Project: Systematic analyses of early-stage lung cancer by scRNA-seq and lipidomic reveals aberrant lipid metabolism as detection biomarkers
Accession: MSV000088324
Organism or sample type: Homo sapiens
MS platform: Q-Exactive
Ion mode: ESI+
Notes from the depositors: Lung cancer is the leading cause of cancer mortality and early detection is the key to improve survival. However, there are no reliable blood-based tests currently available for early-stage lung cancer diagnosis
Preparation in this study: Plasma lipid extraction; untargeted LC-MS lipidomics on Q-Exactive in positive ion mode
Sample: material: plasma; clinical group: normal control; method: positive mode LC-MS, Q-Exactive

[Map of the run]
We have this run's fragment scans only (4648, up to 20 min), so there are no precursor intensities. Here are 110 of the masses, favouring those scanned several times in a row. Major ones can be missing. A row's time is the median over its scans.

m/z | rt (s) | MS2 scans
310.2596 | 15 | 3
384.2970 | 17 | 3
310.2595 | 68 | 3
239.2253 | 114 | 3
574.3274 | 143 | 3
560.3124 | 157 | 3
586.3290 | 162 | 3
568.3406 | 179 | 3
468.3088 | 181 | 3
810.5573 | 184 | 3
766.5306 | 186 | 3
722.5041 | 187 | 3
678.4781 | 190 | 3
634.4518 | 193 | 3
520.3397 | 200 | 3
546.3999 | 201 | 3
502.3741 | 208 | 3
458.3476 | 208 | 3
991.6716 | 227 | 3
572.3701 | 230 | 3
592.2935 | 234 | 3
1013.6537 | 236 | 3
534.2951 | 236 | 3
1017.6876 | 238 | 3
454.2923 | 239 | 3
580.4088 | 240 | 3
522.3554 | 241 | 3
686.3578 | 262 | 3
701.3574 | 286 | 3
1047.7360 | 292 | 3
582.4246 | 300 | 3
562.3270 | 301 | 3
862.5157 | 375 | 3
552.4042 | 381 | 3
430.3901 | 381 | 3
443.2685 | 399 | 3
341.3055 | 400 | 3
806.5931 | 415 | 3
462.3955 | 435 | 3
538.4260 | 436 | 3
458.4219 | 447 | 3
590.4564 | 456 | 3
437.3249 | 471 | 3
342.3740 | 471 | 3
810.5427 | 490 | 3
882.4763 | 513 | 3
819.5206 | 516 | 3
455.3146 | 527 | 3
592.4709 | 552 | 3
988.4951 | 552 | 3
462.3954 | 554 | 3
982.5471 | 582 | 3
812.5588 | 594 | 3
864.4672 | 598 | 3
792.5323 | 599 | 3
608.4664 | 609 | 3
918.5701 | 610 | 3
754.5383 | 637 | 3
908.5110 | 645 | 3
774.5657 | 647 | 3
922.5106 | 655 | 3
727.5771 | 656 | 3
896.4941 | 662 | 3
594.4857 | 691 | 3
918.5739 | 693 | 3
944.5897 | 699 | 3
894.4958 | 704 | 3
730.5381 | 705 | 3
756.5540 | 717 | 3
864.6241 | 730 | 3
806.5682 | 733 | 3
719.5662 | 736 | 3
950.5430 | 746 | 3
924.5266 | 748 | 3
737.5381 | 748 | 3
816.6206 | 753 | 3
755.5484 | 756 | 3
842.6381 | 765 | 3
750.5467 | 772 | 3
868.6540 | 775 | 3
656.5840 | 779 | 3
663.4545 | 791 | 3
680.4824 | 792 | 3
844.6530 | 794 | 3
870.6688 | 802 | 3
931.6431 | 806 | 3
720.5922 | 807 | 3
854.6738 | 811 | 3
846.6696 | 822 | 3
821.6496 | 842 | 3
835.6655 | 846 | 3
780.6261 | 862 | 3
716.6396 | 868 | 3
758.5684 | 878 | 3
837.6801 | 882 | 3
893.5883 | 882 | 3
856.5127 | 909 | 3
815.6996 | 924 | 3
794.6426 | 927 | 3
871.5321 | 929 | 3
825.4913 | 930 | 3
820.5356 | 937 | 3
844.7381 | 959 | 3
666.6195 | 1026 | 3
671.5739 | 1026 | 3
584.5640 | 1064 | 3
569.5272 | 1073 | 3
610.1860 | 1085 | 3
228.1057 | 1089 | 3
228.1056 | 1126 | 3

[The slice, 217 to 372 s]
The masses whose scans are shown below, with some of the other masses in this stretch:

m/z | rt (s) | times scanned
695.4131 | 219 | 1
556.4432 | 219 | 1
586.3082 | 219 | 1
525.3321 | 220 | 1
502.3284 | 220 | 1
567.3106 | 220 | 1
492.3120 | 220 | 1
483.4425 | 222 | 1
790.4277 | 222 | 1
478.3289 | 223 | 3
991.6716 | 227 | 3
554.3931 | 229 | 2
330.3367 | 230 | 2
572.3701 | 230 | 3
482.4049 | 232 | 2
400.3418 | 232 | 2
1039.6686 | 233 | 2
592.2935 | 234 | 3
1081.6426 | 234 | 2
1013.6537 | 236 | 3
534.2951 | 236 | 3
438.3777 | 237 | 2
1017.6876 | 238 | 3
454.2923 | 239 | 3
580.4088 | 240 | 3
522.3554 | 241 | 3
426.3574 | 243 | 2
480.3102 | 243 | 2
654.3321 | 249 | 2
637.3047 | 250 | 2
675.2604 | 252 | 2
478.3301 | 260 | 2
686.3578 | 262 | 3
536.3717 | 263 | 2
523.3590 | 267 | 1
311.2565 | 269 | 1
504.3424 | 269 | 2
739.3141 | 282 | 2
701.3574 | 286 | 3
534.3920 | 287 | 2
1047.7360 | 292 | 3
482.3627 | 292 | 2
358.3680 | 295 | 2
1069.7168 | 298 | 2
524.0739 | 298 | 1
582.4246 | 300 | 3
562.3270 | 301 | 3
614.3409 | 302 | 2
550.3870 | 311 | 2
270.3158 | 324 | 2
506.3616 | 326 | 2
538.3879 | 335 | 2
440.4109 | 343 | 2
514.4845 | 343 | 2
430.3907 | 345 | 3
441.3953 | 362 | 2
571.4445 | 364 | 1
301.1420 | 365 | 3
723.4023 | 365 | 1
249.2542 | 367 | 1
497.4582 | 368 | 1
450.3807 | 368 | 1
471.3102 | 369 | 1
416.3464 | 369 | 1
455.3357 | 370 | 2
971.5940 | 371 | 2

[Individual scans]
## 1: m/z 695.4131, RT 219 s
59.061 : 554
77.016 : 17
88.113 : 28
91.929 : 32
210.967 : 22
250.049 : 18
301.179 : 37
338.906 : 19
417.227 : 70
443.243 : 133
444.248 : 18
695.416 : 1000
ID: Small ions: 88.113 C5H14N+, 59.061 C2H7N2+.

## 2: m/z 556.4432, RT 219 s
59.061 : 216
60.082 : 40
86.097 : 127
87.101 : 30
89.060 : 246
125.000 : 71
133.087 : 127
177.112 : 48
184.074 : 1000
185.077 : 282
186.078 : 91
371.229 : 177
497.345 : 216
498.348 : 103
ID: Small ions: 89.060 C4H9O2+, 86.097 C5H12N+, 59.061 C2H7N2+. Possible markers: 89.060 (polyethylene glycol unit).

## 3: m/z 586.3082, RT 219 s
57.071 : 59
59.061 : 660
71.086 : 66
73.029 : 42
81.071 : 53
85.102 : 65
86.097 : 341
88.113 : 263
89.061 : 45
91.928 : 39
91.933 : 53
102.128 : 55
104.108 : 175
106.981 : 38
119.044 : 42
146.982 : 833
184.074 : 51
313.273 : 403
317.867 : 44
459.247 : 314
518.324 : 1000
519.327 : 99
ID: Small ions: 104.108 C5H14NO+, 102.128 C6H16N+, 88.113 C5H14N+, 86.097 C5H12N+, 85.102 C6H13+, 81.071 C6H9+, 71.086 C5H11+, 59.061 C2H7N2+, 57.071 C4H9+. Possible markers: 104.108 (choline).

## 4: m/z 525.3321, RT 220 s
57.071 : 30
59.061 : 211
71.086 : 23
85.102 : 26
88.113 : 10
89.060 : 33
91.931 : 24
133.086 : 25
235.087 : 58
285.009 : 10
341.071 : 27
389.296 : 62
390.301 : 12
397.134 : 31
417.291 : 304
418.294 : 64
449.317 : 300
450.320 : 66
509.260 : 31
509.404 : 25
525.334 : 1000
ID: Small ions: 89.060 C4H9O2+, 85.102 C6H13+, 71.086 C5H11+, 59.061 C2H7N2+, 57.071 C4H9+.

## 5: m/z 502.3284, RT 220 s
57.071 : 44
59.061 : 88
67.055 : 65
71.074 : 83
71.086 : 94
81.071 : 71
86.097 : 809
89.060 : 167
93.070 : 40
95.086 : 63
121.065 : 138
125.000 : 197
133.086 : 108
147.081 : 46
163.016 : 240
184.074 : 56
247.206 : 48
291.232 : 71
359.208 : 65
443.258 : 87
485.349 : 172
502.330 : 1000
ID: Ion formula probably C26H49NO6P+.
Fragment ions:
  m/z 57.071 C4H9+
  m/z 67.055 C5H7+
  m/z 71.086 C5H11+
  m/z 81.071 C6H9+
  m/z 86.097 C5H12N+
  m/z 93.070 C7H9+
  m/z 95.086 C7H11+
  m/z 121.065 C8H9O+
  m/z 125.000 C2H6O4P+
  m/z 147.081 C10H11O+
  m/z 163.016 C5H8O4P+
  m/z 184.074 C5H15NO4P+
  m/z 247.206 C17H27O+
  m/z 291.232 C19H31O2+
  m/z 443.258 C23H40O6P+ (loss of C3H9N)
  m/z 502.330 precursor

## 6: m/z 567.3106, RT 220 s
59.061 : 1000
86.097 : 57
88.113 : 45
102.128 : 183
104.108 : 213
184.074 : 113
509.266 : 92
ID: Small ions: 104.108 C5H14NO+, 102.128 C6H16N+, 86.097 C5H12N+, 59.061 C2H7N2+. Possible markers: 104.108 (choline).

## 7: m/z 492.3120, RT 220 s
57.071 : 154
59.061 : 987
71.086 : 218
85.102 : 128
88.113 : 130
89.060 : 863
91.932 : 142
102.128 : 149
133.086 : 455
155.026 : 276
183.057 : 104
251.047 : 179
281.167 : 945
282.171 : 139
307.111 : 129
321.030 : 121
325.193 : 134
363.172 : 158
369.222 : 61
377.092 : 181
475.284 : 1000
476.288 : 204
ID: Ion formula probably C25H47ClNO6+.
Ranked candidates for C25H43ClO6 [M+NH4]+:
  CCCCCCCCCc1ccc(OCCOCCOCCOCCOCCO)c(Cl)c1 (in silico), p=7%
  CCCCCCC(C)(C)c1ccc(OCCOCCOCCOCCOCCO)c(Cl)c1 (in silico), p=5%
  other, p=88%
Fragment ions:
  m/z 57.071 C4H9+
  m/z 71.086 C5H11+
  m/z 85.102 C6H13+
  m/z 155.026 C8H8ClO+
  m/z 183.057 C10H12ClO+
  m/z 251.047 C13H12ClO3+
  m/z 475.284 C25H44ClO6+ (loss of NH3)

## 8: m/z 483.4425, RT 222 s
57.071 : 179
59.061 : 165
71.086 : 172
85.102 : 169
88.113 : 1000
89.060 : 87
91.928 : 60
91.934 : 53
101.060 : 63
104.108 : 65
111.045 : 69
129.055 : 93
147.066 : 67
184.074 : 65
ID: Ion formula C30H59O4+; adduct and structure open. A better scan would help confirm this. Much of the strong signal is not assigned to this ion.

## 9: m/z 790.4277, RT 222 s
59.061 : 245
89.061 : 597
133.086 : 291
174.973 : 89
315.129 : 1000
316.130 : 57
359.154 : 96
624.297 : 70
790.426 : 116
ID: Small ions: 89.061 C4H9O2+, 59.061 C2H7N2+. Possible markers: 89.061 (polyethylene glycol unit).

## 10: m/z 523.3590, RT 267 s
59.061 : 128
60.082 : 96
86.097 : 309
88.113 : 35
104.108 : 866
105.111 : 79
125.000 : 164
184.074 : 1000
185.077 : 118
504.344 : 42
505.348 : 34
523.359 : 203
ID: Ion formula C26H53NO7P+; adduct and structure open. Likely class: Glycerophospholipids. The selected precursor is its M+1 isotope peak.

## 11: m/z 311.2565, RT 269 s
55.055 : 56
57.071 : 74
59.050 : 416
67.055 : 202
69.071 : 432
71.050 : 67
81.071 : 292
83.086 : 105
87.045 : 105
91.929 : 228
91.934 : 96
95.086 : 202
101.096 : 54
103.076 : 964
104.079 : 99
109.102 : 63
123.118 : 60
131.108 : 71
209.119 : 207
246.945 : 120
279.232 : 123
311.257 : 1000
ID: Tentative formulas, best first: C19H35O3+, score 0.29. Neutral losses: CH4O to 279.232. Small ions: 123.118 C9H15+, 109.102 C8H13+, 95.086 C7H11+, 87.045 C4H7O2+, 83.086 C6H11+, 81.071 C6H9+, 69.071 C5H9+, 67.055 C5H7+, 59.050 C3H7O+, 57.071 C4H9+, 55.055 C4H7+.

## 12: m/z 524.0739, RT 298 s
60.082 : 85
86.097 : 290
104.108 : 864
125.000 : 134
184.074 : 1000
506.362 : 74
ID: Small ions: 104.108 C5H14NO+, 86.097 C5H12N+, 60.082 C3H10N+. Possible markers: 104.108 (choline).

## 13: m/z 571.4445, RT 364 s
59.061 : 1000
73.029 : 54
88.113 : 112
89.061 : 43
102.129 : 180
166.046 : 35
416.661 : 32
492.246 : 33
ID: Small ions: 102.129 C6H16N+, 88.113 C5H14N+, 73.029 C3H5O2+, 59.061 C2H7N2+.

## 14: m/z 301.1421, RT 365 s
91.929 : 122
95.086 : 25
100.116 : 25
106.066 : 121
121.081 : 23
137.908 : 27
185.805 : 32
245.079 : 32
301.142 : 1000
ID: Small ions: 106.066 C7H8N+, 95.086 C7H11+.

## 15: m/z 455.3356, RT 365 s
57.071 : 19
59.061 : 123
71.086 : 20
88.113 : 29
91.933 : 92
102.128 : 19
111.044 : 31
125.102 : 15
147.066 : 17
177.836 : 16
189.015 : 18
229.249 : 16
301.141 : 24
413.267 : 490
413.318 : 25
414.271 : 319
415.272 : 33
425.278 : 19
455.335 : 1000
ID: Ion formula probably C24H48NaO6+. Another ion of the same compound would help confirm this.

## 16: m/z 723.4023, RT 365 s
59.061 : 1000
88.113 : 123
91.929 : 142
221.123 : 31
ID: Small ions: 88.113 C5H14N+, 59.061 C2H7N2+.

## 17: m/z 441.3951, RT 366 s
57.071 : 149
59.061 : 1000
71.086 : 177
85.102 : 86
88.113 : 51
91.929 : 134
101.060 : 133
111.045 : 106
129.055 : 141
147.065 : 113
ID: Ion C27H53O4+, likely [M+H]+ of C27H52O4; structure open. Much of the strong signal is not assigned to this ion.

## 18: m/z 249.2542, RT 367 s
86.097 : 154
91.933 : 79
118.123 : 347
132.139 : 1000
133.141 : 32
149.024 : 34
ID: Small ions: 132.139 C7H18NO+, 118.123 C6H16NO+.

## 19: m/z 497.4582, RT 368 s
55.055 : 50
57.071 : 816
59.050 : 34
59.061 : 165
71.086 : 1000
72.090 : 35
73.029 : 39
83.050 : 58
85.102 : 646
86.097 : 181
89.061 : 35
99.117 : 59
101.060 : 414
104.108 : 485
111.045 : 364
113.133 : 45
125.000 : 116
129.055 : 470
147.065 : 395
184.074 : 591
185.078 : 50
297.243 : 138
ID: Small ions: 104.108 C5H14NO+, 99.117 C7H15+, 86.097 C5H12N+, 85.102 C6H13+, 71.086 C5H11+, 59.061 C2H7N2+, 57.071 C4H9+, 55.055 C4H7+. Possible markers: 104.108 (choline).

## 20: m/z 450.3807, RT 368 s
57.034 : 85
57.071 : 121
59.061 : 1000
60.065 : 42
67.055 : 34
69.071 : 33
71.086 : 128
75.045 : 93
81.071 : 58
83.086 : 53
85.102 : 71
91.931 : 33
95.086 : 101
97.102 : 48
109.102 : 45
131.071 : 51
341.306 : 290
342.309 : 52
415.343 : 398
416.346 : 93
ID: Ion formula probably C24H52NO6+.
Ranked candidates for C24H48O6 [M+NH4]+:
  3-(2,3-Dihydroxypropoxy)-2-hydroxypropyl stearate, CCCCCCCCCCCCCCCCCC(=O)OCC(O)COCC(O)CO, p=33%
  CCCCCCCCCCCCCCCCCC(=O)OC(CO)COCC(O)CO, p=4%
  CC(C)CCCCCCCCCCCCCCC(=O)OCC(O)COCC(O)CO, p=3%
  other, p=60%
Fragment ions:
  m/z 57.034 C3H5O+
  m/z 57.071 C4H9+
  m/z 71.086 C5H11+
  m/z 75.045 C3H7O2+
  m/z 81.071 C6H9+
  m/z 83.086 C6H11+
  m/z 85.102 C6H13+
  m/z 95.086 C7H11+
  m/z 97.102 C7H13+
  m/z 109.102 C8H13+
  m/z 131.071 C6H11O3+
  m/z 341.306 C21H41O3+
  m/z 415.343 C24H47O5+ (loss of H2O + NH3)

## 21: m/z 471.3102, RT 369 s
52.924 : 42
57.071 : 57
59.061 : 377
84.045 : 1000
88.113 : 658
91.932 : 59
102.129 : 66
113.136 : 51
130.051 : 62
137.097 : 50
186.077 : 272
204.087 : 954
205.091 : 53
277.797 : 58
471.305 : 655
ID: Small ions: 130.051 C5H8NO3+, 102.129 C6H16N+, 88.113 C5H14N+, 84.045 C4H6NO+, 59.061 C2H7N2+, 57.071 C4H9+. Possible markers: 84.045 (glutamate or glutamine fragment).

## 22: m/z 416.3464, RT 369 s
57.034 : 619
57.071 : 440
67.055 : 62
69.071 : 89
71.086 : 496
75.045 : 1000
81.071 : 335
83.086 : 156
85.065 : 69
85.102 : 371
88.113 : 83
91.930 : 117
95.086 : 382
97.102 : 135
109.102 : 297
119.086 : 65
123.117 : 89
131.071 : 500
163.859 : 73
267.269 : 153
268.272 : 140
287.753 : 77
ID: Small ions: 123.117 C9H15+, 119.086 C9H11+, 109.102 C8H13+, 97.102 C7H13+, 95.086 C7H11+, 88.113 C5H14N+, 85.102 C6H13+, 83.086 C6H11+, 81.071 C6H9+, 75.045 C3H7O2+, 71.086 C5H11+, 69.071 C5H9+, 67.055 C5H7+, 57.071 C4H9+, 57.034 C3H5O+.

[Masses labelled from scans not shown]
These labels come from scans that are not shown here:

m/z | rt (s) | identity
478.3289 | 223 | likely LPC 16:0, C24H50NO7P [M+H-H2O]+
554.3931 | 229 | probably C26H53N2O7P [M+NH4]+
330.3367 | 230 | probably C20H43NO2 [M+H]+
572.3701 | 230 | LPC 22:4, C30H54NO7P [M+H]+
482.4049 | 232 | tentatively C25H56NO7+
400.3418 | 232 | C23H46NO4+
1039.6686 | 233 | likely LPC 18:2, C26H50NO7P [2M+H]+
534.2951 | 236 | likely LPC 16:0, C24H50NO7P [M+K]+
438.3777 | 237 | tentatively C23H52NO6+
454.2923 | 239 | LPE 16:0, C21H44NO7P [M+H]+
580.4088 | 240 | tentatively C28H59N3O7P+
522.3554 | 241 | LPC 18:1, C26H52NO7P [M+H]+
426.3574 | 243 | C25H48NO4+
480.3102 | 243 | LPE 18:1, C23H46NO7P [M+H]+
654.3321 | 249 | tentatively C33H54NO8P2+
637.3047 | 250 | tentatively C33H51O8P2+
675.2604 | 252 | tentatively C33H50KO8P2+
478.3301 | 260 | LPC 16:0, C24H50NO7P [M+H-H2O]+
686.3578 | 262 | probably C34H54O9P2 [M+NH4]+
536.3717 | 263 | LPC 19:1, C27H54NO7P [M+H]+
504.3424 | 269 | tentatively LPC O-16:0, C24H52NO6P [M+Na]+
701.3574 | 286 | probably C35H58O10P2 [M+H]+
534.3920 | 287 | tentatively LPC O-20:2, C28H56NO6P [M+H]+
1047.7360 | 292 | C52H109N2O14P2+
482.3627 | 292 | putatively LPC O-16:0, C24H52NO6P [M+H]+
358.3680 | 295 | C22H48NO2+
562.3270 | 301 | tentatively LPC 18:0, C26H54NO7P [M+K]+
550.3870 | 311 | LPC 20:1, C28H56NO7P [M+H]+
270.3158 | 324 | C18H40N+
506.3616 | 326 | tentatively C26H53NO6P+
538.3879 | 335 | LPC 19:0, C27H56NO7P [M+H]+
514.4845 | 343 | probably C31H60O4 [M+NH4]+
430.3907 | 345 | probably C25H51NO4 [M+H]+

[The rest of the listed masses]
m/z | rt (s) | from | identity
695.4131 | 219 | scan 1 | no label
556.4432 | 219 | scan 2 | no label
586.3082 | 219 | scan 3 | no label
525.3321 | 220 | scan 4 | no label
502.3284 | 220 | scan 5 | tentatively C26H49NO6P+
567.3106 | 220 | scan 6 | no label
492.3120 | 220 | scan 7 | tentatively C25H47ClNO6+
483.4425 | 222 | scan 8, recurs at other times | probably C30H59O4+ (the spectrum may be mixed) (perhaps background, or a peak's tail)
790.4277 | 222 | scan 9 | no label
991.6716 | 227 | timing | probably [2M+H]+ of the molecule that gives 478.3289 (likely LPC 16:0)
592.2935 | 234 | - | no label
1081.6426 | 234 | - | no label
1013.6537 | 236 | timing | probably [2M+Na]+ of the molecule that gives 534.2951 (likely LPC 16:0)
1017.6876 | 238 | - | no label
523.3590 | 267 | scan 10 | perhaps an isotope peak of C26H53NO7P+
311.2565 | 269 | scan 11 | no label
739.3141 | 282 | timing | probably [M+K]+ of the molecule that gives 701.3574 (C35H58O10P2)
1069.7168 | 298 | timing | probably [2M+Na]+ of the molecule that gives 562.3270 (tentatively LPC 18:0)
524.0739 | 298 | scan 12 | no label
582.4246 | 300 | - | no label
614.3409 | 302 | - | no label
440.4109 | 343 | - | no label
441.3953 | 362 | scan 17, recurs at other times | probably C27H52O4 [M+H]+ (the spectrum may be mixed) (perhaps background, or a peak's tail)
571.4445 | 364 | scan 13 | no label
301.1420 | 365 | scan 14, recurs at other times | no label (perhaps background, or a peak's tail)
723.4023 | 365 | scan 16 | no label
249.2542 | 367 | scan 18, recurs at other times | no label (perhaps background, or a peak's tail)
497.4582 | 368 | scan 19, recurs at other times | no label (perhaps background, or a peak's tail)
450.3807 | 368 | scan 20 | tentatively C24H52NO6+
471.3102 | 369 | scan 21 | no label
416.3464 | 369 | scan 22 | no label
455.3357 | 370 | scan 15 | tentatively C24H48NaO6+
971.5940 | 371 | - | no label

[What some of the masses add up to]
- At 223 s, 2 masses probably come from one molecule, likely LPC 16:0 (C24H50NO7P): 478.3289 [M+H-H2O]+ and 991.6716 [2M+H]+.
- At 236 s, 2 masses probably come from one molecule, likely LPC 16:0 (C24H50NO7P): 534.2951 [M+K]+ and 1013.6537 [2M+Na]+.
- At 286 s, 2 masses probably come from one molecule, C35H58O10P2: 701.3574 [M+H]+ and 739.3141 [M+K]+.
- At 301 s, 2 masses probably come from one molecule, tentatively LPC 18:0 (C26H54NO7P): 562.3270 [M+K]+ and 1069.7168 [2M+Na]+.